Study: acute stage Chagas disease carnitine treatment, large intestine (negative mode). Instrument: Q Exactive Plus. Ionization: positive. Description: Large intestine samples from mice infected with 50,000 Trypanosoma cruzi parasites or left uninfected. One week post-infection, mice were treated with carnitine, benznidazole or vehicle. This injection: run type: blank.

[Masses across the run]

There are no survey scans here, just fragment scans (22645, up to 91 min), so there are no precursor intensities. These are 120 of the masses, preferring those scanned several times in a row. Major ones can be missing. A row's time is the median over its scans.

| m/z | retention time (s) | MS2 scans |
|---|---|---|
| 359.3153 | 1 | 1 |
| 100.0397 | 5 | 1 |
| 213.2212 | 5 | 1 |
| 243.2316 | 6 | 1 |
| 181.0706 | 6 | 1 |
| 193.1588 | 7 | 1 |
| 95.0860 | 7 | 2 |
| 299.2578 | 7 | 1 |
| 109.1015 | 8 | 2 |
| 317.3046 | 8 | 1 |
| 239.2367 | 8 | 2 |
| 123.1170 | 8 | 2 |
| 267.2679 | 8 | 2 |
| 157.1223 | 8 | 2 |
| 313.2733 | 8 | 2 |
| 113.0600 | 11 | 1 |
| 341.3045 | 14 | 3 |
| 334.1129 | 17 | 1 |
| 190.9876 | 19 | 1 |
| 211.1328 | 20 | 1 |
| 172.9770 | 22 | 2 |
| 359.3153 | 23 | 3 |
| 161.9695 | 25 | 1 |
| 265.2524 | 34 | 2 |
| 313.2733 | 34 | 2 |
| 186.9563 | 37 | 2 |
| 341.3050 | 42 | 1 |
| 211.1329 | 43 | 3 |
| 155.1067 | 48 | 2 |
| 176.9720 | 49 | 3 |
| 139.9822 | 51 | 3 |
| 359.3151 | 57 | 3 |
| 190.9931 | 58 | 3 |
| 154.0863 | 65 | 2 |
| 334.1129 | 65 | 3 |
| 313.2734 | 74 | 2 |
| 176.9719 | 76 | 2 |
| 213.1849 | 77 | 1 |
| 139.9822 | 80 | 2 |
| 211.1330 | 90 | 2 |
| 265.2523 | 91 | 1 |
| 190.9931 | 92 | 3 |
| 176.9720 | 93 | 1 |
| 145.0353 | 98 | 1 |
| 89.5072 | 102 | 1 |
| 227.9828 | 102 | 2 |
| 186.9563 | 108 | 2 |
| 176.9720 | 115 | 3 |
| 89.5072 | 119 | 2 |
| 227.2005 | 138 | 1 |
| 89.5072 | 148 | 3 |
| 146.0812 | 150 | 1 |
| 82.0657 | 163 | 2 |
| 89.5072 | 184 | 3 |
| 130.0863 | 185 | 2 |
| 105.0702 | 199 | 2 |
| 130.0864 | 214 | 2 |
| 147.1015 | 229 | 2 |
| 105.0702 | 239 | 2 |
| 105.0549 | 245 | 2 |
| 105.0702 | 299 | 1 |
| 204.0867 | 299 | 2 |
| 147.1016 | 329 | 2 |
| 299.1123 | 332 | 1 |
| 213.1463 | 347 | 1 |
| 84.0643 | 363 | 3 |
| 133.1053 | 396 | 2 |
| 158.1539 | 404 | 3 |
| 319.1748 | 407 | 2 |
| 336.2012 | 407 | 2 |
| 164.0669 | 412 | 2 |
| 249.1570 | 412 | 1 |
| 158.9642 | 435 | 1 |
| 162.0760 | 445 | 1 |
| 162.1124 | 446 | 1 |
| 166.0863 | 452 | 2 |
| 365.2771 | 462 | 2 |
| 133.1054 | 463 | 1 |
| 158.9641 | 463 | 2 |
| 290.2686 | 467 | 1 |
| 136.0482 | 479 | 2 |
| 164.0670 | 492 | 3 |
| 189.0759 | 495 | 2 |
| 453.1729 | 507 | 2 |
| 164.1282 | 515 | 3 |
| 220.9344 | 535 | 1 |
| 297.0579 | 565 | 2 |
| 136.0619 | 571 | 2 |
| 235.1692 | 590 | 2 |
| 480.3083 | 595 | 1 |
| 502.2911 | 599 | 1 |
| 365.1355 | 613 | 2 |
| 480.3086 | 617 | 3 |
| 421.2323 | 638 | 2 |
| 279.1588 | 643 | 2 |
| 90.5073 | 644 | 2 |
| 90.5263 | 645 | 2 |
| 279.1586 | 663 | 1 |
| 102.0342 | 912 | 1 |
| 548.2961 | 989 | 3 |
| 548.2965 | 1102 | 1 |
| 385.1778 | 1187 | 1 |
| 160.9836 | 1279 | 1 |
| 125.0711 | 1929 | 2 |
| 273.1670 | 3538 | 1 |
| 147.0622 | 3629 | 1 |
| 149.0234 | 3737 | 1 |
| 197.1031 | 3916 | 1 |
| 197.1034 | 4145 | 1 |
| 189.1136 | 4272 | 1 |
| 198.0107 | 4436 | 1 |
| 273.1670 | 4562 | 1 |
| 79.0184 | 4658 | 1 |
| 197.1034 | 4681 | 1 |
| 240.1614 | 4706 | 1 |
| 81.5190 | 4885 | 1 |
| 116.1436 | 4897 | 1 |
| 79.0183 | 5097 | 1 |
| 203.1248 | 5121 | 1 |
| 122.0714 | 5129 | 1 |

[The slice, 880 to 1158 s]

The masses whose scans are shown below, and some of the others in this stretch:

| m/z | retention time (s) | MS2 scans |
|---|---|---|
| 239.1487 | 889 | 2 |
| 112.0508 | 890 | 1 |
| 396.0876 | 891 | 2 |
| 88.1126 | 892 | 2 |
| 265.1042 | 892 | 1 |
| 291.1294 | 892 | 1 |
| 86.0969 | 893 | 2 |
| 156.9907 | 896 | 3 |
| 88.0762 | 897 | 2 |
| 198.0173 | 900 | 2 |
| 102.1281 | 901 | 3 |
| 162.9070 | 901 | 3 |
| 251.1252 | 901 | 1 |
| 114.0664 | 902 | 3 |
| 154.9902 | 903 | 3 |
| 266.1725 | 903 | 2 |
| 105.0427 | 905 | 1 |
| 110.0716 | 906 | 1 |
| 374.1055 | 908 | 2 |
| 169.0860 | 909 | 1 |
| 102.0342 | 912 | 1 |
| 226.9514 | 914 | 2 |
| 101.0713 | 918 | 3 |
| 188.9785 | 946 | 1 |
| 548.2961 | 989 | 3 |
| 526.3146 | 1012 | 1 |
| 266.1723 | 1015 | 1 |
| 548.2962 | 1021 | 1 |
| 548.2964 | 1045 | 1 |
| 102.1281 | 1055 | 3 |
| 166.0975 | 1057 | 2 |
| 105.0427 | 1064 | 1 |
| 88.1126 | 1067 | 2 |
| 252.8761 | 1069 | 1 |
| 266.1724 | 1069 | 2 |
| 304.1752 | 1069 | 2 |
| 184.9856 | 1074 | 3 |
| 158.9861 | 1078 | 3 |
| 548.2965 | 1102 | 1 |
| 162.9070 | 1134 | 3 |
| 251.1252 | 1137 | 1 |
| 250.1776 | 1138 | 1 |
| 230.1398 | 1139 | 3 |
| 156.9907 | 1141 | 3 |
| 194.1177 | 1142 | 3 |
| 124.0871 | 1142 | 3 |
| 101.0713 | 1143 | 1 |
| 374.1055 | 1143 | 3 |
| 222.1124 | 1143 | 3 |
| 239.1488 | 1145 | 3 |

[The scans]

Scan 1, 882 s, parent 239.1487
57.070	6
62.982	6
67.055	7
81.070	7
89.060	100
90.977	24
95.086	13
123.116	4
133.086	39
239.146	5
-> Likely pentaethylene glycol, OCCOCCOCCOCCOCCO or a close isomer (C10H22O6, [M+H]+). (p = 0.81). Class: Organooxygen compounds.
Structure candidates for C10H22O6 [M+H]+, most likely first:
  pentaethylene glycol, OCCOCCOCCOCCOCCO 0.43
  something else 0.57
Assigned peaks:
  57.070 C4H9+
  67.055 C5H7+
  81.070 C6H9+
  89.060 C4H9O2+
  95.086 C7H11+
  123.116 C9H15+
  133.086 C6H13O3+

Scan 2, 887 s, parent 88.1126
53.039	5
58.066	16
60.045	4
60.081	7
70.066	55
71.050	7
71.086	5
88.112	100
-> Ion C5H14N+, likely [M+H]+ of C5H13N; structure open.

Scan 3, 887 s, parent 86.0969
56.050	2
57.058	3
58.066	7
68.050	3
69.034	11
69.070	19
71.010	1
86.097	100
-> Losses from the precursor: NH3 to 69.070, C2H4 to 58.066. Formula: undetermined. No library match.

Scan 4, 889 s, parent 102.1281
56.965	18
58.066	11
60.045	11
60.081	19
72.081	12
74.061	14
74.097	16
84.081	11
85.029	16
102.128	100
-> Losses from the precursor: C2H4 to 74.097, C3H6 to 60.081. Formula: undetermined. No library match.

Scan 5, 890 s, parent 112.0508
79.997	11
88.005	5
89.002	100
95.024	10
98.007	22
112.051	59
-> Ion formula probably C4H6N3O+. Much of the strong signal is not assigned to this ion.

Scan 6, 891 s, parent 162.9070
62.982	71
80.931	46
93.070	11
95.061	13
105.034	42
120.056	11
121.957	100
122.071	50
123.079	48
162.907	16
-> Formula: undetermined. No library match.

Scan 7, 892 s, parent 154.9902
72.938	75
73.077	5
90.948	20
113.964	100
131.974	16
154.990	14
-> Likely inorganic or metal-containing ion. (p = 0.80)

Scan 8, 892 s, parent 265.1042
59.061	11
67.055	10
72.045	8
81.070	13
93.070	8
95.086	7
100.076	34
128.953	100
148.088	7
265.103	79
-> By mass alone: 100.076 C5H10NO+, 95.086 C7H11+, 93.070 C7H9+, 81.070 C6H9+, 72.045 C3H6NO+. Formula: undetermined. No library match.

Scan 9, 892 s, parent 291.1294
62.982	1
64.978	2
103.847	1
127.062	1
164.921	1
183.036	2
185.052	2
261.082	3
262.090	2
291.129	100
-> Ion formula probably C20H20P+. This spectrum alone may not be enough to confirm it.

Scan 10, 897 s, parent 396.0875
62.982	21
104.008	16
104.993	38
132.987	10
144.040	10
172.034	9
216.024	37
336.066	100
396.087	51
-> Losses from the precursor: C2H4O2 to 336.066, C6H12O6 to 216.024. Formula: undetermined. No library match.

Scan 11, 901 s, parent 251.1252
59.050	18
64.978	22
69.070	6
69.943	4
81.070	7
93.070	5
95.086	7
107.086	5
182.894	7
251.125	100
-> Ion formula probably C12H20NaO4+. This spectrum alone may not be enough to confirm it. (p = 0.62).
Assigned peaks:
  59.050 C3H7O+
  69.070 C5H9+
  81.070 C6H9+
  93.070 C7H9+
  95.086 C7H11+
  107.086 C8H11+
  251.125 C12H20NaO4+ (precursor)

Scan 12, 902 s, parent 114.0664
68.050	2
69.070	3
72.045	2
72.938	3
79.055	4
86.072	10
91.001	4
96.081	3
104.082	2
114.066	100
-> Tentatively Creatinine, CN1CC(=O)NC1=N or a related isomer (C4H7N3O, [M+H]+).

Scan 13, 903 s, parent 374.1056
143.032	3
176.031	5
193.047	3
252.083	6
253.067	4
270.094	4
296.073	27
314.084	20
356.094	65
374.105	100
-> Ion C13H21NNaO10+, likely [M+Na]+ of C13H21NO10; structure open.

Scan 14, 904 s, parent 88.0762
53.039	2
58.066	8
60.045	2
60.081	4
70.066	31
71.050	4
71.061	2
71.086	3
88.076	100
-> Ion C4H10NO+, likely [M+H]+ of C4H9NO; structure open. (p = 0.82).
Structure candidates for C4H9NO [M+H]+, most likely first:
  2-methylazetidin-2-ol, CC1(O)CCN1 0.07
  3-aminobut-3-en-2-ol, C=C(N)C(C)O 0.05
  1-imino-2-methylpropan-2-ol, CC(C)(O)C=N 0.03
  something else 0.85
Assigned peaks:
  53.039 C4H5+
  58.066 C3H8N+
  60.045 C2H6NO+
  60.081 C3H10N+
  70.066 C4H8N+
  71.050 C4H7O+
  88.076 C4H10NO+ (precursor)

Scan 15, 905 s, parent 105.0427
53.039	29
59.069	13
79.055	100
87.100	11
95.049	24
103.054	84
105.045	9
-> Formula: undetermined. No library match.

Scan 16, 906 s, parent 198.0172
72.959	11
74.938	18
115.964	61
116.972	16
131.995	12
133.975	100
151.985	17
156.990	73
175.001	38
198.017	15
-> Likely inorganic or metal-containing ion. (p = 0.80)

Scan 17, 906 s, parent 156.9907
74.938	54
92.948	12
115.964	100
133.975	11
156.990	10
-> Likely inorganic or metal-containing ion. (p = 0.80)

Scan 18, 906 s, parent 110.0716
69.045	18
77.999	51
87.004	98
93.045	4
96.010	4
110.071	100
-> Ion C5H8N3+, likely [M+H]+ of C5H7N3; structure open.

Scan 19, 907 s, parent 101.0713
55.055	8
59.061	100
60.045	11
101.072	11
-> Ion C4H9N2O+, likely [M+H]+ of C4H8N2O; structure open. (p = 0.82). Class: Carboxylic acids and derivatives.
Structure candidates for C4H8N2O [M+H]+, most likely first:
  N-(1-aminoethylidene)acetamide, CC(=O)N=C(C)N 0.10
  N-(methyliminomethyl)acetamide, CN=CNC(C)=O 0.05
  something else 0.85
Assigned peaks:
  59.061 C2H7N2+
  60.045 C2H6NO+
  101.072 C4H9N2O+ (precursor)

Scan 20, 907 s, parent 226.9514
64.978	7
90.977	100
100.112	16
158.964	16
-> Likely salt cluster ion. (p = 0.97)

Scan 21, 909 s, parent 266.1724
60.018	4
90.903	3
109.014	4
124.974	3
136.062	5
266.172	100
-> The ion is C13H25NNaO3+. Another ion of the same compound would help confirm this.

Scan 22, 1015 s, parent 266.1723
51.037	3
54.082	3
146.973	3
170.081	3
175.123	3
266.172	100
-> The ion is C13H25NNaO3+. Another ion of the same compound would help confirm this.

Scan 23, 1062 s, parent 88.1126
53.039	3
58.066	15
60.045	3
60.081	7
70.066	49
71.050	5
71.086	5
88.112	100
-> Ion C5H14N+, likely [M+H]+ of C5H13N; structure open.

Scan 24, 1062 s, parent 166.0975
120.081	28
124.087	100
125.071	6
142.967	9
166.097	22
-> Ion C8H12N3O+, likely [M+H]+ of C8H11N3O; structure open. (p = 0.87). Class: Organonitrogen compounds.
Assigned peaks:
  124.087 C6H10N3+
  125.071 C6H9N2O+
  166.097 C8H12N3O+ (precursor)

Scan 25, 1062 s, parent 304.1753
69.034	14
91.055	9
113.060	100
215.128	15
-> Likely C=C(C)C(=O)OCCOCCOCCOC(=O)C(=C)C (C14H22O6, [M+NH4]+). (p = 0.74). Class: Carboxylic acids and derivatives.
Structure candidates for C14H22O6 [M+NH4]+, most likely first:
  C=C(C)C(=O)OCCOCCOCCOC(=O)C(=C)C 0.74
  something else 0.26
Assigned peaks:
  69.034 C4H5O+ from *C(=O)C(=C)C
  91.055 C7H7+
  113.060 C6H9O2+ from *CCOC(=O)C(=C)C
  215.128 C11H19O4+

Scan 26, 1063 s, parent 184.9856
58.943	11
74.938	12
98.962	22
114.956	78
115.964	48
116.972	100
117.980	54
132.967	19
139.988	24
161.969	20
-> Likely inorganic or metal-containing ion. (p = 0.80)

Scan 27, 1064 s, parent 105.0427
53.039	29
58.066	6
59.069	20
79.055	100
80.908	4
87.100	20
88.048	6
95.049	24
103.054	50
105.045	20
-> Formula: undetermined. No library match.

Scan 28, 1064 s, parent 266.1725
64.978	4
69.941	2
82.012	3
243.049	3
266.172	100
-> The ion is C13H25NNaO3+. Another ion of the same compound would help confirm this.

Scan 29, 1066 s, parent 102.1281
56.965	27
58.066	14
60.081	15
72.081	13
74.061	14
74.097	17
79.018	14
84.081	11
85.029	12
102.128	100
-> Losses from the precursor: C2H4 to 74.097, C3H6 to 60.081. By mass alone: 72.081 C4H10N+. Formula: undetermined. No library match.

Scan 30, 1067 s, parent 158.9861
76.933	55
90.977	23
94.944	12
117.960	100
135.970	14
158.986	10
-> Likely inorganic or metal-containing ion. (p = 0.80)

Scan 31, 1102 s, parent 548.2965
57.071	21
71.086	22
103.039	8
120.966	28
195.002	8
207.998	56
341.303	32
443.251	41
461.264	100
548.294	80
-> Lipid LPS 18:0 (C24H48NO9P, [M+Na]+); chains and positions are not fixed. (p = 0.93).
Assigned peaks:
  57.071 C4H9+
  71.086 C5H11+
  103.039 C4H7O3+
  195.002 C3H9NaO6P+
  207.998 C3H8NNaO6P+
  461.264 C21H43NaO7P+
  548.294 C24H48NNaO9P+ (precursor)

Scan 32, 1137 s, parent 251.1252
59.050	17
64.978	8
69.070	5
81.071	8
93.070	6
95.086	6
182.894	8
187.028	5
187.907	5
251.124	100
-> Ion formula probably C12H20NaO4+. This spectrum alone may not be enough to confirm it. (p = 0.63).
Assigned peaks:
  59.050 C3H7O+
  69.070 C5H9+
  81.071 C6H9+
  93.070 C7H9+
  95.086 C7H11+
  251.124 C12H20NaO4+ (precursor)

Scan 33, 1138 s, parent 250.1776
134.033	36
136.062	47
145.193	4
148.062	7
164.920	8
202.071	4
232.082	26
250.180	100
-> By mass alone: 148.062 C6H6N5+, 136.062 C5H6N5+. Formula: undetermined. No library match.

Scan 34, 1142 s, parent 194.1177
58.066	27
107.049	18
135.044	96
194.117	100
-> [M]+ of C11H16NO2; best candidate, uncertain: (4-carboxyphenyl)methyl-trimethylazanium, C[N+](C)(C)Cc1ccc(C(=O)O)cc1. (p = 0.58).
Structure candidates for C11H16NO2 [M]+, most likely first:
  (4-carboxyphenyl)methyl-trimethylazanium, C[N+](C)(C)Cc1ccc(C(=O)O)cc1 0.58
  (3-carboxyphenyl)methyl-trimethylazanium, C[N+](C)(C)Cc1cccc(C(=O)O)c1 0.06
  something else 0.36
Assigned peaks:
  58.066 C3H8N+
  107.049 C7H7O+
  135.044 C8H7O2+
  194.117 C11H16NO2+ (precursor)

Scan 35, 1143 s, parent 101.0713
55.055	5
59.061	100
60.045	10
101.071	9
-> Ion C4H9N2O+, likely [M+H]+ of C4H8N2O; structure open. (p = 0.82). Class: Carboxylic acids and derivatives.
Structure candidates for C4H8N2O [M+H]+, most likely first:
  N-(1-aminoethylidene)acetamide, CC(=O)N=C(C)N 0.10
  N-(methyliminomethyl)acetamide, CN=CNC(C)=O 0.05
  something else 0.85
Assigned peaks:
  59.061 C2H7N2+
  60.045 C2H6NO+
  101.071 C4H9N2O+ (precursor)

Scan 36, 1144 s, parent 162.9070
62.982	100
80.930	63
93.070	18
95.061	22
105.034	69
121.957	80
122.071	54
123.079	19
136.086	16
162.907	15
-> Formula: undetermined. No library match.

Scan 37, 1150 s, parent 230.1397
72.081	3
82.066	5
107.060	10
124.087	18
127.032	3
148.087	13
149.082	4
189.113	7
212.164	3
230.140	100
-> The ion is C12H16N5+. (p = 0.99). Class: Diazines.
Assigned peaks:
  72.081 C4H10N+
  82.066 C5H8N+
  107.060 C6H7N2+
  124.087 C6H10N3+
  148.087 C8H10N3+
  149.082 C7H9N4+
  189.113 C10H13N4+
  230.140 C12H16N5+ (precursor)

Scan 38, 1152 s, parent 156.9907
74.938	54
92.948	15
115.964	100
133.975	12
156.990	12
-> Likely inorganic or metal-containing ion. (p = 0.80)

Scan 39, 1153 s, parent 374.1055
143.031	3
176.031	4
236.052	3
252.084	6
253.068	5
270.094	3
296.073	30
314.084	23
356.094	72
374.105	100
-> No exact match. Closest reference: N-acetylneuraminate, CC(=O)NC1C(O)CC(O)(C(=O)O)OC1C(O)C(O)CO ([M+Na]+ 332.0952), shifted by +42.0106 (+C2H2O). So [M+Na]+ of C13H21NO10. Probably an acetyl group added; the site is not known. Treat the relationship as a lead only.
Assigned peaks:
  143.031 C4H8NaO4+
  176.031 C7H7NNaO3+
  236.052 C9H11NNaO5+
  252.084 C10H15NNaO5+
  253.068 C10H14NaO6+
  270.094 C10H17NNaO6+
  296.073 C11H15NNaO7+
  314.084 C11H17NNaO8+
  356.094 C13H19NNaO9+
  374.105 C13H21NNaO10+ (precursor)

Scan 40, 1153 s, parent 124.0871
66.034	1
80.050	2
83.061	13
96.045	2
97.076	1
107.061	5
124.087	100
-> The ion is C6H10N3+. May be an in-source fragment. (p = 1.00).
Assigned peaks:
  66.034 C4H4N+
  80.050 C5H6N+
  83.061 C4H7N2+
  97.076 C5H9N2+
  107.061 C6H7N2+
  124.087 C6H10N3+ (precursor)

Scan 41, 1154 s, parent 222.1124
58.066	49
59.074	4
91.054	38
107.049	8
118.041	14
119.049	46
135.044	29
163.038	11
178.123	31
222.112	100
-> The ion is C12H16NO3+. (p = 1.00).
Assigned peaks:
  58.066 C3H8N+
  91.054 C7H7+
  107.049 C7H7O+
  118.041 C8H6O+•
  119.049 C8H7O+
  135.044 C8H7O2+
  163.038 C9H7O3+
  178.123 C11H16NO+
  222.112 C12H16NO3+ (precursor)

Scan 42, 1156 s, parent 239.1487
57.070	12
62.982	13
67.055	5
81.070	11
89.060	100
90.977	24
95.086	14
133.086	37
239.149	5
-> Likely pentaethylene glycol, OCCOCCOCCOCCOCCO or a close isomer (C10H22O6, [M+H]+). (p = 0.81). Class: Organooxygen compounds.
Structure candidates for C10H22O6 [M+H]+, most likely first:
  pentaethylene glycol, OCCOCCOCCOCCOCCO 0.43
  something else 0.57
Assigned peaks:
  57.070 C4H9+
  67.055 C5H7+
  81.070 C6H9+
  89.060 C4H9O2+
  95.086 C7H11+
  133.086 C6H13O3+
  239.149 C10H23O6+ (precursor)

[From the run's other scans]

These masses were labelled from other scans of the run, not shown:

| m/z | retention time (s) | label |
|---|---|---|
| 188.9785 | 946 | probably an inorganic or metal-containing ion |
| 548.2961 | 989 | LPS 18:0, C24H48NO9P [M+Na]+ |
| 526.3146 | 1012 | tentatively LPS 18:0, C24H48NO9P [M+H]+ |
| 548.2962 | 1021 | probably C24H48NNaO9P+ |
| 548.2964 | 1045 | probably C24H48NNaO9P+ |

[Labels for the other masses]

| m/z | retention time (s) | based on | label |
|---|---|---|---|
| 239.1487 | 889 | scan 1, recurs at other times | likely pentaethylene glycol or an isomer, C10H22O6 [M+H]+, usually a lab contaminant (perhaps background, or a peak's tail) |
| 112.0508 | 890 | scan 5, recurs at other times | tentatively C4H6N3O+ (the spectrum may be mixed) (perhaps background, or a peak's tail) |
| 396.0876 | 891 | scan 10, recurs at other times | unknown (perhaps background, or a peak's tail) |
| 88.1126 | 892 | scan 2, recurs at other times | probably C5H13N [M+H]+ (perhaps background, or a peak's tail) |
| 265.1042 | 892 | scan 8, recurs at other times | unknown (perhaps background, or a peak's tail) |
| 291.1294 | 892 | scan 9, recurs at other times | tentatively C20H20P+ (perhaps background, or a peak's tail) |
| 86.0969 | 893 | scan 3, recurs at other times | unknown (perhaps background, or a peak's tail) |
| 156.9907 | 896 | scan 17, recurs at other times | probably an inorganic or metal-containing ion (perhaps background, or a peak's tail) |
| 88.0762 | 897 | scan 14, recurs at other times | probably C4H9NO [M+H]+ (perhaps background, or a peak's tail) |
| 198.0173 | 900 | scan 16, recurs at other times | probably an inorganic or metal-containing ion (perhaps background, or a peak's tail) |
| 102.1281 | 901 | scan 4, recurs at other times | unknown (perhaps background, or a peak's tail) |
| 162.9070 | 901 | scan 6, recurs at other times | unknown (perhaps background, or a peak's tail) |
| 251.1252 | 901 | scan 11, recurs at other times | tentatively C12H20NaO4+ (perhaps background, or a peak's tail) |
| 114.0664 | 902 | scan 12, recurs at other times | tentatively Creatinine or an isomer, C4H7N3O [M+H]+ (perhaps background, or a peak's tail) |
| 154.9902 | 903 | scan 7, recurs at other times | probably an inorganic or metal-containing ion (perhaps background, or a peak's tail) |
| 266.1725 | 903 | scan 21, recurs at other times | probably C13H25NNaO3+ (perhaps background, or a peak's tail) |
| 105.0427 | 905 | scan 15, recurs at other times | unknown (perhaps background, or a peak's tail) |
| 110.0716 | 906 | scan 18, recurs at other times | probably C5H7N3 [M+H]+ (perhaps background, or a peak's tail) |
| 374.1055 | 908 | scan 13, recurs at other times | probably C13H21NO10 [M+Na]+ (perhaps background, or a peak's tail) |
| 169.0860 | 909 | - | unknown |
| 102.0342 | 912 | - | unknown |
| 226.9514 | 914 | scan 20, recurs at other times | probably a salt cluster ion (perhaps background, or a peak's tail) |
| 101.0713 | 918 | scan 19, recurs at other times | probably C4H8N2O [M+H]+ (perhaps background, or a peak's tail) |
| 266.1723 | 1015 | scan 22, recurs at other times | probably C13H25NNaO3+ (perhaps background, or a peak's tail) |
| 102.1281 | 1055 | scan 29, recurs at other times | unknown (perhaps background, or a peak's tail) |
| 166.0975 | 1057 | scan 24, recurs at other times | probably C8H11N3O [M+H]+ (perhaps background, or a peak's tail) |
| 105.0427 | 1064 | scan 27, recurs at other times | unknown (perhaps background, or a peak's tail) |
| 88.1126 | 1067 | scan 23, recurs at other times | probably C5H13N [M+H]+ (perhaps background, or a peak's tail) |
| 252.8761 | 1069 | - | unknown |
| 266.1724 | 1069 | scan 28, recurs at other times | probably C13H25NNaO3+ (perhaps background, or a peak's tail) |
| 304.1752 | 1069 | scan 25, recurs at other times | likely C=C(C)C(=O)OCCOCCOCCOC(=O)C(=C)C, C14H22O6 [M+NH4]+, usually a lab contaminant (perhaps background, or a peak's tail) |
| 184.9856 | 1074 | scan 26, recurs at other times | probably an inorganic or metal-containing ion (perhaps background, or a peak's tail) |
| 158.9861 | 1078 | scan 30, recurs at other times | probably an inorganic or metal-containing ion (perhaps background, or a peak's tail) |
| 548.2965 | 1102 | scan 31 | LPS 18:0, C24H48NO9P [M+Na]+ |
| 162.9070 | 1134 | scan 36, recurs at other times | unknown (perhaps background, or a peak's tail) |
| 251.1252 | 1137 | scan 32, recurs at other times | tentatively C12H20NaO4+ (perhaps background, or a peak's tail) |
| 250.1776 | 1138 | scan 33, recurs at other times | unknown (perhaps background, or a peak's tail) |
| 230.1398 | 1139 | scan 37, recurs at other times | C12H16N5+ (perhaps background, or a peak's tail) |
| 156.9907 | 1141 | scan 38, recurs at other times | probably an inorganic or metal-containing ion (perhaps background, or a peak's tail) |
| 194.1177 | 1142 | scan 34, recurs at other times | tentatively (4-carboxyphenyl)methyl-trimethylazanium, C11H16NO2 [M]+, usually a lab contaminant (perhaps background, or a peak's tail) |
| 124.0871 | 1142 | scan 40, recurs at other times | C6H10N3+ (perhaps background, or a peak's tail) |
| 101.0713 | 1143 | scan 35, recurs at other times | probably C4H8N2O [M+H]+ (perhaps background, or a peak's tail) |
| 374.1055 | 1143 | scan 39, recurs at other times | probably C13H21NO10 [M+Na]+ (perhaps background, or a peak's tail) |
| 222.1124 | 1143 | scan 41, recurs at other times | C12H16NO3+ (perhaps background, or a peak's tail) |
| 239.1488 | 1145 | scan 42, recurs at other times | likely pentaethylene glycol or an isomer, C10H22O6 [M+H]+, usually a lab contaminant (perhaps background, or a peak's tail) |